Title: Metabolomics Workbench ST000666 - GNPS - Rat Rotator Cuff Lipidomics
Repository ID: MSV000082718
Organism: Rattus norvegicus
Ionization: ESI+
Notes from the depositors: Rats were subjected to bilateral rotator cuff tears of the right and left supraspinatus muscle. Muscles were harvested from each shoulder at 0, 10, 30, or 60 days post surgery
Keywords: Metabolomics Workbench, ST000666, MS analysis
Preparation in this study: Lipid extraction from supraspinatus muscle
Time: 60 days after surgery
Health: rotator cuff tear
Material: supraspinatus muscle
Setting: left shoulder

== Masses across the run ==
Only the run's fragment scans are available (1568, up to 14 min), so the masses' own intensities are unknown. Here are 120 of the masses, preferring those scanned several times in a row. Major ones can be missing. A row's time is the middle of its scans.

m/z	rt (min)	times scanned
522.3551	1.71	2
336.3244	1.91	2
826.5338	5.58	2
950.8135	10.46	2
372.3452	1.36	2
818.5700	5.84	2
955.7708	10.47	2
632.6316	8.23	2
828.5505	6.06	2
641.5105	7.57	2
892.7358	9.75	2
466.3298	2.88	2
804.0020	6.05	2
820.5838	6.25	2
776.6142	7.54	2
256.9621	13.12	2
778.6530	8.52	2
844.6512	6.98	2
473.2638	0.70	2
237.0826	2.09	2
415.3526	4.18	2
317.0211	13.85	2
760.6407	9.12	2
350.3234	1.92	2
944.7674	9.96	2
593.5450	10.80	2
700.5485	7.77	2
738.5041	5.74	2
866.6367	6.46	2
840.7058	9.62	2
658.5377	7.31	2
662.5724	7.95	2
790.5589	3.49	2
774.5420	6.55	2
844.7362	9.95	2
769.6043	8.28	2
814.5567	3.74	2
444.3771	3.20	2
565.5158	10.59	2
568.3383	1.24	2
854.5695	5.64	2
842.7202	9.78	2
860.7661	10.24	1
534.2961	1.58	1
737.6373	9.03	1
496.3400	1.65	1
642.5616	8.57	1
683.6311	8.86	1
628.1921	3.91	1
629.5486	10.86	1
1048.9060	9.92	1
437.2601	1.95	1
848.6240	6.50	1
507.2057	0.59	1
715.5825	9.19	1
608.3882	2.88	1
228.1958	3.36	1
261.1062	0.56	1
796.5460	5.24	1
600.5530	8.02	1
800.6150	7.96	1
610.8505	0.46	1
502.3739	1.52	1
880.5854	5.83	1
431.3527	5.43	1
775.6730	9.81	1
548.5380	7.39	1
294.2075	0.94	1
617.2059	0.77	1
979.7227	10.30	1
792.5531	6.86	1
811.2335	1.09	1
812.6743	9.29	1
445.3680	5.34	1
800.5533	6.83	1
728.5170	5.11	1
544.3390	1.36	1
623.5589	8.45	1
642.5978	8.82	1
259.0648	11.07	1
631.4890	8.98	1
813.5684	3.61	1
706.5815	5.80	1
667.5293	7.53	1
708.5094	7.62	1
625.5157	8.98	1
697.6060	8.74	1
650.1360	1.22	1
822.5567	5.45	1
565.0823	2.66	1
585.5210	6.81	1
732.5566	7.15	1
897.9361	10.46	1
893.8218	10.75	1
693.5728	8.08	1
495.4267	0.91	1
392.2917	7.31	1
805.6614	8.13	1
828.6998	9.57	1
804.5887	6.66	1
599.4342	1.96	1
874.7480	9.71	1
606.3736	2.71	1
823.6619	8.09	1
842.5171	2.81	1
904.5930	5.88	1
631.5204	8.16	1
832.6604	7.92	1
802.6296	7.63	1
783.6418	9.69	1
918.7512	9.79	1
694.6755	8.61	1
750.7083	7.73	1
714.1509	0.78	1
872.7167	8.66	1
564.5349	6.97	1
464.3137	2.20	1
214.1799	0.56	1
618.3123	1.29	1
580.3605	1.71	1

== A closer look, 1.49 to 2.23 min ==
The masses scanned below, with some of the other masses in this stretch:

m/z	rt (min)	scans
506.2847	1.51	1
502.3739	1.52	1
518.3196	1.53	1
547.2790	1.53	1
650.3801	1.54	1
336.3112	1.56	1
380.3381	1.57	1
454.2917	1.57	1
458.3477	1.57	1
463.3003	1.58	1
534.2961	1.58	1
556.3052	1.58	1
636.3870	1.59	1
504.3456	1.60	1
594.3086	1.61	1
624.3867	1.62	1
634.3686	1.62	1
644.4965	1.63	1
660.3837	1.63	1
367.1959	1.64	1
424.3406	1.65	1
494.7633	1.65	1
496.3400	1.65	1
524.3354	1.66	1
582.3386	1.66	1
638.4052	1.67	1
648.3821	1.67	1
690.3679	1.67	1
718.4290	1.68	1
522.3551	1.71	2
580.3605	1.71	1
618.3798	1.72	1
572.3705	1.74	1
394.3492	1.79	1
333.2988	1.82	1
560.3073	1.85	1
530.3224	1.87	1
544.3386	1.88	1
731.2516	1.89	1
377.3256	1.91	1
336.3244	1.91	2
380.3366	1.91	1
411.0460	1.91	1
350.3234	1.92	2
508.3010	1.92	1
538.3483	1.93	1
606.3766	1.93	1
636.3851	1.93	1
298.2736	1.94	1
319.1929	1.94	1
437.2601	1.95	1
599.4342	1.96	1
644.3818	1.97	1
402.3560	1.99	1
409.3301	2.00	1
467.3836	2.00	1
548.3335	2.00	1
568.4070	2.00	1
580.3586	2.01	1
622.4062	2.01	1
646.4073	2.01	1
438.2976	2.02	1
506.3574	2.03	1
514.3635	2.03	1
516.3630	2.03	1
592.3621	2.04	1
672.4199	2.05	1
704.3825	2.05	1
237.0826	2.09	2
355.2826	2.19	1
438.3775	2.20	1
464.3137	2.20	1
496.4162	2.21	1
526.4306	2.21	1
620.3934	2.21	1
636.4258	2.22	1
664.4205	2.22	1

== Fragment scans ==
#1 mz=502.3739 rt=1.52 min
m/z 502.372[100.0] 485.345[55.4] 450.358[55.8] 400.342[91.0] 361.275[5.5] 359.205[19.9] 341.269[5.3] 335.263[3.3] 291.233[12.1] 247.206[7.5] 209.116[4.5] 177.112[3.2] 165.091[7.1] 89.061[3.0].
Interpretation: Ion formula probably C27H52NO7+. A better scan would help confirm this. (p = 0.86).
Assigned peaks:
- 165.091 C10H13O2+
- 247.206 C17H27O+
- 341.269 C20H37O4+
- 400.342 C23H46NO4+
- 485.345 C27H49O7+ (loss of NH3)
- 502.372 C27H52NO7+ precursor

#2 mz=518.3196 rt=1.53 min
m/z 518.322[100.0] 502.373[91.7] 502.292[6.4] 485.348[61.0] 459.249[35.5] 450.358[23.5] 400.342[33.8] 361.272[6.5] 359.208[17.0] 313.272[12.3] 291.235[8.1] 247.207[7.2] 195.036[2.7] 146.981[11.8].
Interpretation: Ion formula C24H50NNaO7P+; adduct and structure open.

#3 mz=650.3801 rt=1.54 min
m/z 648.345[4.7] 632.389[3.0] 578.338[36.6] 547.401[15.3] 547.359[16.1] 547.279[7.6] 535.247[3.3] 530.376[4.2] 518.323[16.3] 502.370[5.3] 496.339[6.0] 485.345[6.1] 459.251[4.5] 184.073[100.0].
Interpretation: The ion is best explained as C35H57NO8P+.
Assigned peaks:
- 184.073 C5H15NO4P+
- 459.251 C23H40O7P+
- 496.339 C24H51NO7P+
- 502.370 C34H48NO2+
- 518.323 C26H49NO7P+
- 530.376 C32H53NO3P+
- 547.359 C32H52O5P+
- 578.338 C35H49NO4P+

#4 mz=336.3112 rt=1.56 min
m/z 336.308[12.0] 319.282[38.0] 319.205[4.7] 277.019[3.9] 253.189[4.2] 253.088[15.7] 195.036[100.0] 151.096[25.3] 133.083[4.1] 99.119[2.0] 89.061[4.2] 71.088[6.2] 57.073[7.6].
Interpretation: Ion formula probably C18H42NO4+. A better scan would help confirm this. Much of the strong signal is not assigned to this ion.

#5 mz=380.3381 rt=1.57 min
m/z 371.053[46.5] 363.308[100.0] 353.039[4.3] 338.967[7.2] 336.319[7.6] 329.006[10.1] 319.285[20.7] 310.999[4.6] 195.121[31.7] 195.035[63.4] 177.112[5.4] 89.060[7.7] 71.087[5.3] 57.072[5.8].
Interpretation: Ion formula probably C20H46NO5+. A better scan would help confirm this.

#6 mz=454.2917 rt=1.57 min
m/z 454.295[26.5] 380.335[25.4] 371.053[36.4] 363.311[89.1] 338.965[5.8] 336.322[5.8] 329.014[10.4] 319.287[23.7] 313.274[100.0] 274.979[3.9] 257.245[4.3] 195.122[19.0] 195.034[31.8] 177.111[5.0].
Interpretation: [M+H]+ of LPE 16:0, C21H44NO7P (rule-based lipid annotation). Branching and the place of the chain on the backbone are not determined.
Assigned peaks:
- 313.274 C19H37O3+
- 454.295 C21H45NO7P+ precursor

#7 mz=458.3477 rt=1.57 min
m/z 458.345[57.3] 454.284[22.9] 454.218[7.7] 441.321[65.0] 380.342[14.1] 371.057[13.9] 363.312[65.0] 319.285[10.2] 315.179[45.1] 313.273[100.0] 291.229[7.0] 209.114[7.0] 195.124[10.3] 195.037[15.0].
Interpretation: Candidate ion formulas, none certain: C25H48NO6+ 0.73. If right, neutral C25H44O6, [M+NH4]+. If C25H48NO6+: assigned ions: 441.321 C25H45O6+, 363.312 C20H43O5+, 319.285 C18H39O4+, 315.179 C16H27O6+, 313.273 C19H37O3+, 195.124 C8H19O5+. Mass differences fit NH3 to 441.321.

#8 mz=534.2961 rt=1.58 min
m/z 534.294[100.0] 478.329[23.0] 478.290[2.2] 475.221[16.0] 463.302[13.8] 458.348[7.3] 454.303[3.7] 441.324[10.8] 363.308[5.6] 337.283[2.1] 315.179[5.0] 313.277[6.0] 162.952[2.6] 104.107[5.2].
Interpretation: A weak lead: LPC 16:0, C24H50NO7P, [M+K]+. A better scan would help confirm this. (p = 0.51).
Assigned peaks:
- 104.107 C5H14NO+
- 313.277 C22H35N+•
- 475.221 C21H41KO7P+ (loss of C3H9N)
- 478.329 C24H49NO6P+ (loss of HKO)
- 534.294 C24H50KNO7P+ precursor

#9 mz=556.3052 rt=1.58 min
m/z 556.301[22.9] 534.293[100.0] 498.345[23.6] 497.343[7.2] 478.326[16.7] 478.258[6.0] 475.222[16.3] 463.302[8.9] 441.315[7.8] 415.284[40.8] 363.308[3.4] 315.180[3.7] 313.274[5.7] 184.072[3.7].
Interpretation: Ion formula probably C28H47NO8P+. A better scan would help confirm this. Much of the strong signal is not assigned to this ion.

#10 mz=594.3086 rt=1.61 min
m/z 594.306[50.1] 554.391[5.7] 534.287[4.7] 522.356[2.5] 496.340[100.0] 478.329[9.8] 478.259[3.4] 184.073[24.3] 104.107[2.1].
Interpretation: Ion formula probably C29H49NNaO8S+. (p = 0.50).
Assigned peaks:
- 496.340 C29H47NNaO4+ (loss of H2O4S)
- 534.287 C27H45NNaO6S+ (loss of C2H4O2)
- 594.306 C29H49NNaO8S+ precursor

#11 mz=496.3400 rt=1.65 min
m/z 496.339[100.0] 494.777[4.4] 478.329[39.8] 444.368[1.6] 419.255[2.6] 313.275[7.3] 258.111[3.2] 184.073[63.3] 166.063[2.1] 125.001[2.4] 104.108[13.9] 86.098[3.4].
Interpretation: Comes out with scan 8, and the two masses fit one molecule, C24H50NO7P, as [M+K]+ there and [M+H]+ here. Fragments are those of a lysophosphatidylcholine. Mass fits LPC 16:0, C24H50NO7P, as [M+H]+. Branching and the place of the chain on the backbone are not determined.
Assigned peaks:
- 104.108 C5H14NO+
- 184.073 C5H15NO4P+
- 258.111 C8H21NO6P+
- 313.275 C19H37O3+
- 419.255 C21H40O6P+
- 478.329 C24H49NO6P+ (loss of H2O)
- 496.339 C24H51NO7P+ precursor

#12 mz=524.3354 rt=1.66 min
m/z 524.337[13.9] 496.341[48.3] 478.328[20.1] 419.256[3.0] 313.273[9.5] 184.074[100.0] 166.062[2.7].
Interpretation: C25H51NO8P+; most likely C25H50NO8P as [M+H]+. No structure assigned. A better scan would help confirm this. (p = 0.71).
Assigned peaks:
- 184.074 C5H15NO4P+
- 313.273 C19H37O3+
- 478.328 C24H49NO6P+ (loss of CH2O2)
- 496.341 C24H51NO7P+ (loss of CO)
- 524.337 C25H51NO8P+ precursor

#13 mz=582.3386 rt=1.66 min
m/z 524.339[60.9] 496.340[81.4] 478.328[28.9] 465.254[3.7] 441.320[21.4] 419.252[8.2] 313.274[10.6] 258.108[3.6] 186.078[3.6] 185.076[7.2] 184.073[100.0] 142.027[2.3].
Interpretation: Mass differences fit C3H2O3 to 496.340, C2H8NO4P to 441.320.

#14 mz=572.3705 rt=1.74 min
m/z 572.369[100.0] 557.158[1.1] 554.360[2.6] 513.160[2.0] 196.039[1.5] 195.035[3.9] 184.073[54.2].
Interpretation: Ion formula probably C30H55NO7P+. (p = 0.65). Class: Glycerophospholipids.
Assigned peaks:
- 554.360 C30H53NO6P+ (loss of H2O)
- 572.369 C30H55NO7P+ precursor

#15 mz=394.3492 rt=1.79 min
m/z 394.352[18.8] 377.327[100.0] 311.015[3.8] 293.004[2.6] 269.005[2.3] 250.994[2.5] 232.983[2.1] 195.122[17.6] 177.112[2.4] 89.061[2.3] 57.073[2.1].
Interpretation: C21H48NO5+; most likely C21H44O5 as [M+NH4]+. No structure assigned. (p = 0.94). Class: Organooxygen compounds.
Assigned peaks:
- 195.122 C8H19O5+
- 377.327 C21H45O5+ (loss of NH3)
- 394.352 C21H48NO5+ precursor
Candidates for C21H44O5 [M+NH4]+, with the chance of each:
- 2-[2-[2-(2-tridecoxyethoxy)ethoxy]ethoxy]ethanol, CCCCCCCCCCCCCOCCOCCOCCOCCO: 0.46
- 2-[2-[2-[2-(11-methyldodecoxy)ethoxy]ethoxy]ethoxy]ethanol, CC(C)CCCCCCCCCCOCCOCCOCCOCCO: 0.08
- not listed: 0.46

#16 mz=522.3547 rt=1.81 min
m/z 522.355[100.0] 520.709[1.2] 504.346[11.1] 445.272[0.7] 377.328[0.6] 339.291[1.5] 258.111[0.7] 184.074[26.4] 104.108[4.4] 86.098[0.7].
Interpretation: [M+H]+ of LPC 18:1, C26H52NO7P (rule-based lipid annotation). Double-bond position and branching are not determined.
Assigned peaks:
- 104.108 C5H14NO+
- 184.074 C5H15NO4P+
- 339.291 C21H39O3+
- 504.346 C26H51NO6P+ (loss of H2O)
- 522.355 C26H53NO7P+ precursor

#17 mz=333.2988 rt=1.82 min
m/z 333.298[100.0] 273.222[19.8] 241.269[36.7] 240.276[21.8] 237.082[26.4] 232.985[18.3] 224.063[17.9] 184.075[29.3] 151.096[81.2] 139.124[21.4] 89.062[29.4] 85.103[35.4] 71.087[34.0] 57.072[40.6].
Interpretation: Unknown.

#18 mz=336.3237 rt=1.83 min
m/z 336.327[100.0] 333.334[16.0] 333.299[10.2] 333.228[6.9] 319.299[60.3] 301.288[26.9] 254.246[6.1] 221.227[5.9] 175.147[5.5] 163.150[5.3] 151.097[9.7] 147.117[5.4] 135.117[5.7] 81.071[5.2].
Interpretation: Ion formula probably C22H42NO+. A better scan would help confirm this. (p = 0.76).
Assigned peaks:
- 135.117 C10H15+
- 147.117 C11H15+
- 221.227 C16H29+
- 301.288 C22H37+ (loss of H2O + NH3)
- 319.299 C22H39O+ (loss of NH3)
- 336.327 C22H42NO+ precursor

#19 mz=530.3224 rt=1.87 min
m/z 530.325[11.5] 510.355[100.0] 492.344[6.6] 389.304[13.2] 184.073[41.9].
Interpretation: Ion formula probably C27H49NO7P+. Much of the strong signal is not assigned to this ion.

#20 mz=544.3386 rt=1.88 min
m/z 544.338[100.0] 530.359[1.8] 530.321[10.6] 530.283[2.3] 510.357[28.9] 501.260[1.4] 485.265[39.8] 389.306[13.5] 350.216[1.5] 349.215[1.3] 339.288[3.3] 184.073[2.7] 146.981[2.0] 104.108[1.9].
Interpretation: Likely the lipid LPC 18:1 (C26H52NO7P, [M+Na]+). Another ion of the same compound would help confirm this. (p = 0.71).
Assigned peaks:
- 104.108 C5H14NO+
- 146.981 C2H5NaO4P+
- 339.288 C19H40NaO3+
- 389.306 C25H41O3+
- 485.265 C23H43NaO7P+ (loss of C3H9N)
- 530.321 C25H50NNaO7P+ (loss of CH2)
- 544.338 C26H52NNaO7P+ precursor

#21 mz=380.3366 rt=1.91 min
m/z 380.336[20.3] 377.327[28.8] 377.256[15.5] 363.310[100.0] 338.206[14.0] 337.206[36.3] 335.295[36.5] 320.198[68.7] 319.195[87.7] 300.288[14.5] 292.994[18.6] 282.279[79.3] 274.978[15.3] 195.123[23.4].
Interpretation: Ion formula probably C20H46NO5+. Much of the strong signal is not assigned to this ion.

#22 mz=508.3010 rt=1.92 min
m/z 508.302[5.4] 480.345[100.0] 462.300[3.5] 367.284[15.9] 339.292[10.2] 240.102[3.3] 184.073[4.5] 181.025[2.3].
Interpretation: Ion formula probably C24H47NO8P+. Much of the strong signal is not assigned to this ion.

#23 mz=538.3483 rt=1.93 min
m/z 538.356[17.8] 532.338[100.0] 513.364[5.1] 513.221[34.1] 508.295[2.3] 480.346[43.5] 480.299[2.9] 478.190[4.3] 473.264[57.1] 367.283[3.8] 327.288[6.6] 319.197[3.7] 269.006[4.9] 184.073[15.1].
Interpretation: Ion formula probably C26H53NO8P+. Much of the strong signal is not assigned to this ion.

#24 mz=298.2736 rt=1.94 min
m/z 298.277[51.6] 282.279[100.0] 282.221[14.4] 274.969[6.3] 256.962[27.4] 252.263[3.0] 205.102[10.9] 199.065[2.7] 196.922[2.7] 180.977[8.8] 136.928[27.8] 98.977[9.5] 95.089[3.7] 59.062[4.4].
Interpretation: Ion formula C18H36NO2+; adduct and structure open.

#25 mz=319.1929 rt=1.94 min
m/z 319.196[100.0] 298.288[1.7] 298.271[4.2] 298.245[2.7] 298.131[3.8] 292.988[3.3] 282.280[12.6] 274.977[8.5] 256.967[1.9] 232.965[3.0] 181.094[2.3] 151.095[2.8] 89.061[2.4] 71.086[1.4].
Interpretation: Small ions: 89.061 C4H9O2+, 71.086 C5H11+. Commonly read as 89.061 (polyethylene glycol unit), though other structures fit.

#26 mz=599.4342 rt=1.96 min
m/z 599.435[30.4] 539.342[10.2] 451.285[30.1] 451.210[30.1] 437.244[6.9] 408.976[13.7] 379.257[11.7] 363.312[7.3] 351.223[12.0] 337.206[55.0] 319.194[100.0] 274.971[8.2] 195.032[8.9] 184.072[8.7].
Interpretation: Ion formula probably C30H63O11+. This spectrum alone may not be enough to confirm it. Much of the strong signal is not assigned to this ion.

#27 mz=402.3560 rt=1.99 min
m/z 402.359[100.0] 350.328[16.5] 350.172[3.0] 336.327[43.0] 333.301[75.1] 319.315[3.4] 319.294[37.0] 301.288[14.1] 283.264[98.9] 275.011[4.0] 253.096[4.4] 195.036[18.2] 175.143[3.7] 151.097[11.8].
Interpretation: Ion formula probably C23H48NO4+. (p = 0.79).
Assigned peaks:
- 151.097 C6H15O4+
- 283.264 C18H35O2+
- 301.288 C22H37+
- 333.301 C19H41O4+ (loss of C4H7N)
- 336.327 C22H42NO+
- 402.359 C23H48NO4+ precursor

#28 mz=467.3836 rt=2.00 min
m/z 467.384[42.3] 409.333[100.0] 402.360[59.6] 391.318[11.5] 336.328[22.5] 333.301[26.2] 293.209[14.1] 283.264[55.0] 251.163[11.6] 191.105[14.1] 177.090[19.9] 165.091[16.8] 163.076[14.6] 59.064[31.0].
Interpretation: Candidate ion formulas, none certain: C27H51N2O4+ 0.38.

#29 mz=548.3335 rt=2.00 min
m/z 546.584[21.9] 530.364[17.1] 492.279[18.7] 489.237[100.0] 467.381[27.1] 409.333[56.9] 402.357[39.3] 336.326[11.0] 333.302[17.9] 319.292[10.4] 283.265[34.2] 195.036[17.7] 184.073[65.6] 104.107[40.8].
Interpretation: Ion formula probably C27H51NO8P+. (p = 0.76).
Assigned peaks:
- 104.107 C5H14NO+
- 184.073 C5H15NO4P+
- 333.302 C19H41O4+
- 336.326 C22H42NO+
- 402.357 C23H48NO4+
- 409.333 C25H45O4+
Candidates for C27H51NO8P [M]+, with the chance of each:
- CIML D, CC1CCCCCCCCCCCCC(O)C2OC2C(OP(=O)(O)OCC[N+](C)(C)C)C=CC=C(O)O1: 0.06
- not listed: 0.94

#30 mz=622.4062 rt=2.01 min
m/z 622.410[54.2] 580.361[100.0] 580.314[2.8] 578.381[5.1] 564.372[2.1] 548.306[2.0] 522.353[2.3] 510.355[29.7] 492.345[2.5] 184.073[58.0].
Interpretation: A weak lead: PC 23:1;O, C31H60NO9P, [M+H]+. (p = 0.54).
Assigned peaks:
- 184.073 C5H15NO4P+
- 510.355 C25H53NO7P+
- 578.381 C29H57NO8P+ (loss of C2H4O)
- 580.361 C28H55NO9P+ (loss of C3H6)
- 622.410 C31H61NO9P+ precursor

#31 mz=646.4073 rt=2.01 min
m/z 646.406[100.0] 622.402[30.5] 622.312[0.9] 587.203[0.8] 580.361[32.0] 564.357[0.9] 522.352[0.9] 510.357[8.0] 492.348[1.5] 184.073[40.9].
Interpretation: A weak lead: PS O-27:3, C33H60NO9P, [M+H]+. A better scan would help confirm this. (p = 0.65).
Assigned peaks:
- 184.073 C5H15NO4P+
- 580.361 C28H55NO9P+ (loss of C5H6)
- 646.406 C33H61NO9P+ precursor

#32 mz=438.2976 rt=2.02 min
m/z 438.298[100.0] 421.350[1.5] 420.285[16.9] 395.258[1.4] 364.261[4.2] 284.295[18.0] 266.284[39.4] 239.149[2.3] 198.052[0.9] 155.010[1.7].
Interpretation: Lipid LPE O-16:1 (C21H44NO6P, [M+H]+), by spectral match. Double-bond position and branching are not determined.
Assigned peaks:
- 155.010 C3H8O5P+
- 266.284 C18H36N+
- 284.295 C18H38NO+
- 364.261 C18H39NO4P+ (loss of C3H6O2)
- 438.298 C21H45NO6P+ precursor

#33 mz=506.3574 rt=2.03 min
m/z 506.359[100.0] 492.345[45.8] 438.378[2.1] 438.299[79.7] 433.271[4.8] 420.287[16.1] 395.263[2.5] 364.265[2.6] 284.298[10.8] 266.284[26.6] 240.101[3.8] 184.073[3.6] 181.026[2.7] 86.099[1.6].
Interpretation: Candidate ion formulas, none certain: C28H48N3O5+ 0.24. Mass differences fit C5H8 to 438.299.

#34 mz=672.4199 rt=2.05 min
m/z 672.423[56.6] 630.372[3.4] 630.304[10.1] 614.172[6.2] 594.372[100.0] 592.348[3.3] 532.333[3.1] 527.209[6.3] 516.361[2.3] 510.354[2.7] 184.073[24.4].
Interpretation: Candidate ion formulas, none certain: C33H64NNaO9P+ 0.14.

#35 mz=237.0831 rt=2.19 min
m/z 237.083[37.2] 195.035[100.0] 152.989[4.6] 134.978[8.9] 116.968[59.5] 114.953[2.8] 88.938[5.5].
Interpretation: Reads as inorganic or metal-containing ion. (p = 0.93)

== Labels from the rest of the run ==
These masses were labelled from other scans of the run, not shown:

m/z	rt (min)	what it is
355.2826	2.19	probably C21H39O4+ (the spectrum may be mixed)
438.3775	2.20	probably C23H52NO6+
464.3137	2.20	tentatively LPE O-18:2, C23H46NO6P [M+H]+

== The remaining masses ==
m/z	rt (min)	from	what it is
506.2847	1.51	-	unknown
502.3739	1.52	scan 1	tentatively C27H52NO7+
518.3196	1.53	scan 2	probably C24H50NNaO7P+
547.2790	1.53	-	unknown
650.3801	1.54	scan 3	C35H57NO8P+
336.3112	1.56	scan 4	tentatively C18H42NO4+ (the spectrum may be mixed)
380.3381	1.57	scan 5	tentatively C20H46NO5+
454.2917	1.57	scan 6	LPE 16:0, C21H44NO7P [M+H]+
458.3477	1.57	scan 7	unknown
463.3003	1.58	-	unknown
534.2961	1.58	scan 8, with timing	probably [M+K]+ of the molecule that gives 496.3400 (LPC 16:0)
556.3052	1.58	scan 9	tentatively C28H47NO8P+ (the spectrum may be mixed)
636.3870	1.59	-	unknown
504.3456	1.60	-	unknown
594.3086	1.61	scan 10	tentatively C29H49NNaO8S+
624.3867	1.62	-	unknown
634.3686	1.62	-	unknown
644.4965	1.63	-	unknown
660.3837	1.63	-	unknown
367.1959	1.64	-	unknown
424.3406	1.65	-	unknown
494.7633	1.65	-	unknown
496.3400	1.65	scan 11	LPC 16:0, C24H50NO7P [M+H]+
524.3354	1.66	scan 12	probably C25H50NO8P [M+H]+
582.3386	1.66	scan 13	unknown
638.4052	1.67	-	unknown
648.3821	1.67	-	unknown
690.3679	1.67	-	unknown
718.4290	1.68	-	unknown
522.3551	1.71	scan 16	LPC 18:1, C26H52NO7P [M+H]+
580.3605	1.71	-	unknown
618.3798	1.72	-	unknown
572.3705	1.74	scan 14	tentatively C30H55NO7P+
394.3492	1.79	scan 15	probably C21H44O5 [M+NH4]+
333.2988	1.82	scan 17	unknown
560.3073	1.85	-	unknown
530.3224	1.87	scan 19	tentatively C27H49NO7P+ (the spectrum may be mixed)
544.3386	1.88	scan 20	likely LPC 18:1, C26H52NO7P [M+Na]+
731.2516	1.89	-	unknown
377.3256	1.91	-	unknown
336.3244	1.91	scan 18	tentatively C22H42NO+
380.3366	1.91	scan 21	tentatively C20H46NO5+ (the spectrum may be mixed)
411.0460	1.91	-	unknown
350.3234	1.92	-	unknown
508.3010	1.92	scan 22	tentatively C24H47NO8P+ (the spectrum may be mixed)
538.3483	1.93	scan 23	tentatively C26H53NO8P+ (the spectrum may be mixed)
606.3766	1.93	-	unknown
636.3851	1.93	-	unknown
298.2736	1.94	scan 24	probably C18H36NO2+
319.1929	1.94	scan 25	unknown
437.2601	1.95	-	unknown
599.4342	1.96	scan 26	tentatively C30H63O11+ (the spectrum may be mixed)
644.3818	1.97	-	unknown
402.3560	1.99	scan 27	tentatively C23H48NO4+
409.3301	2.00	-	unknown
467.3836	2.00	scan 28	unknown
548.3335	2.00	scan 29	tentatively C27H51NO8P+
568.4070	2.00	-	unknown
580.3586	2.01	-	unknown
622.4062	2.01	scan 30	tentatively PC 23:1;O, C31H60NO9P [M+H]+
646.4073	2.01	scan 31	tentatively PS O-27:3, C33H60NO9P [M+H]+
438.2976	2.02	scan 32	putatively LPE O-16:1, C21H44NO6P [M+H]+
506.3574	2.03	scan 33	unknown
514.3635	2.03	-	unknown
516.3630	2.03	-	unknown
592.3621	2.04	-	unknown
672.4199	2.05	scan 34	unknown
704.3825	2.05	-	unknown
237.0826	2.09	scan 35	probably an inorganic or metal-containing ion
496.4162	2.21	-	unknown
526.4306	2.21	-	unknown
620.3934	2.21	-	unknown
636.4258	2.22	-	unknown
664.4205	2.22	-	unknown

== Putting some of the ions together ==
- At 1.65 min, 2 masses probably come from one molecule, LPC 16:0 (C24H50NO7P): 496.3400 [M+H]+ and 534.2961 [M+K]+.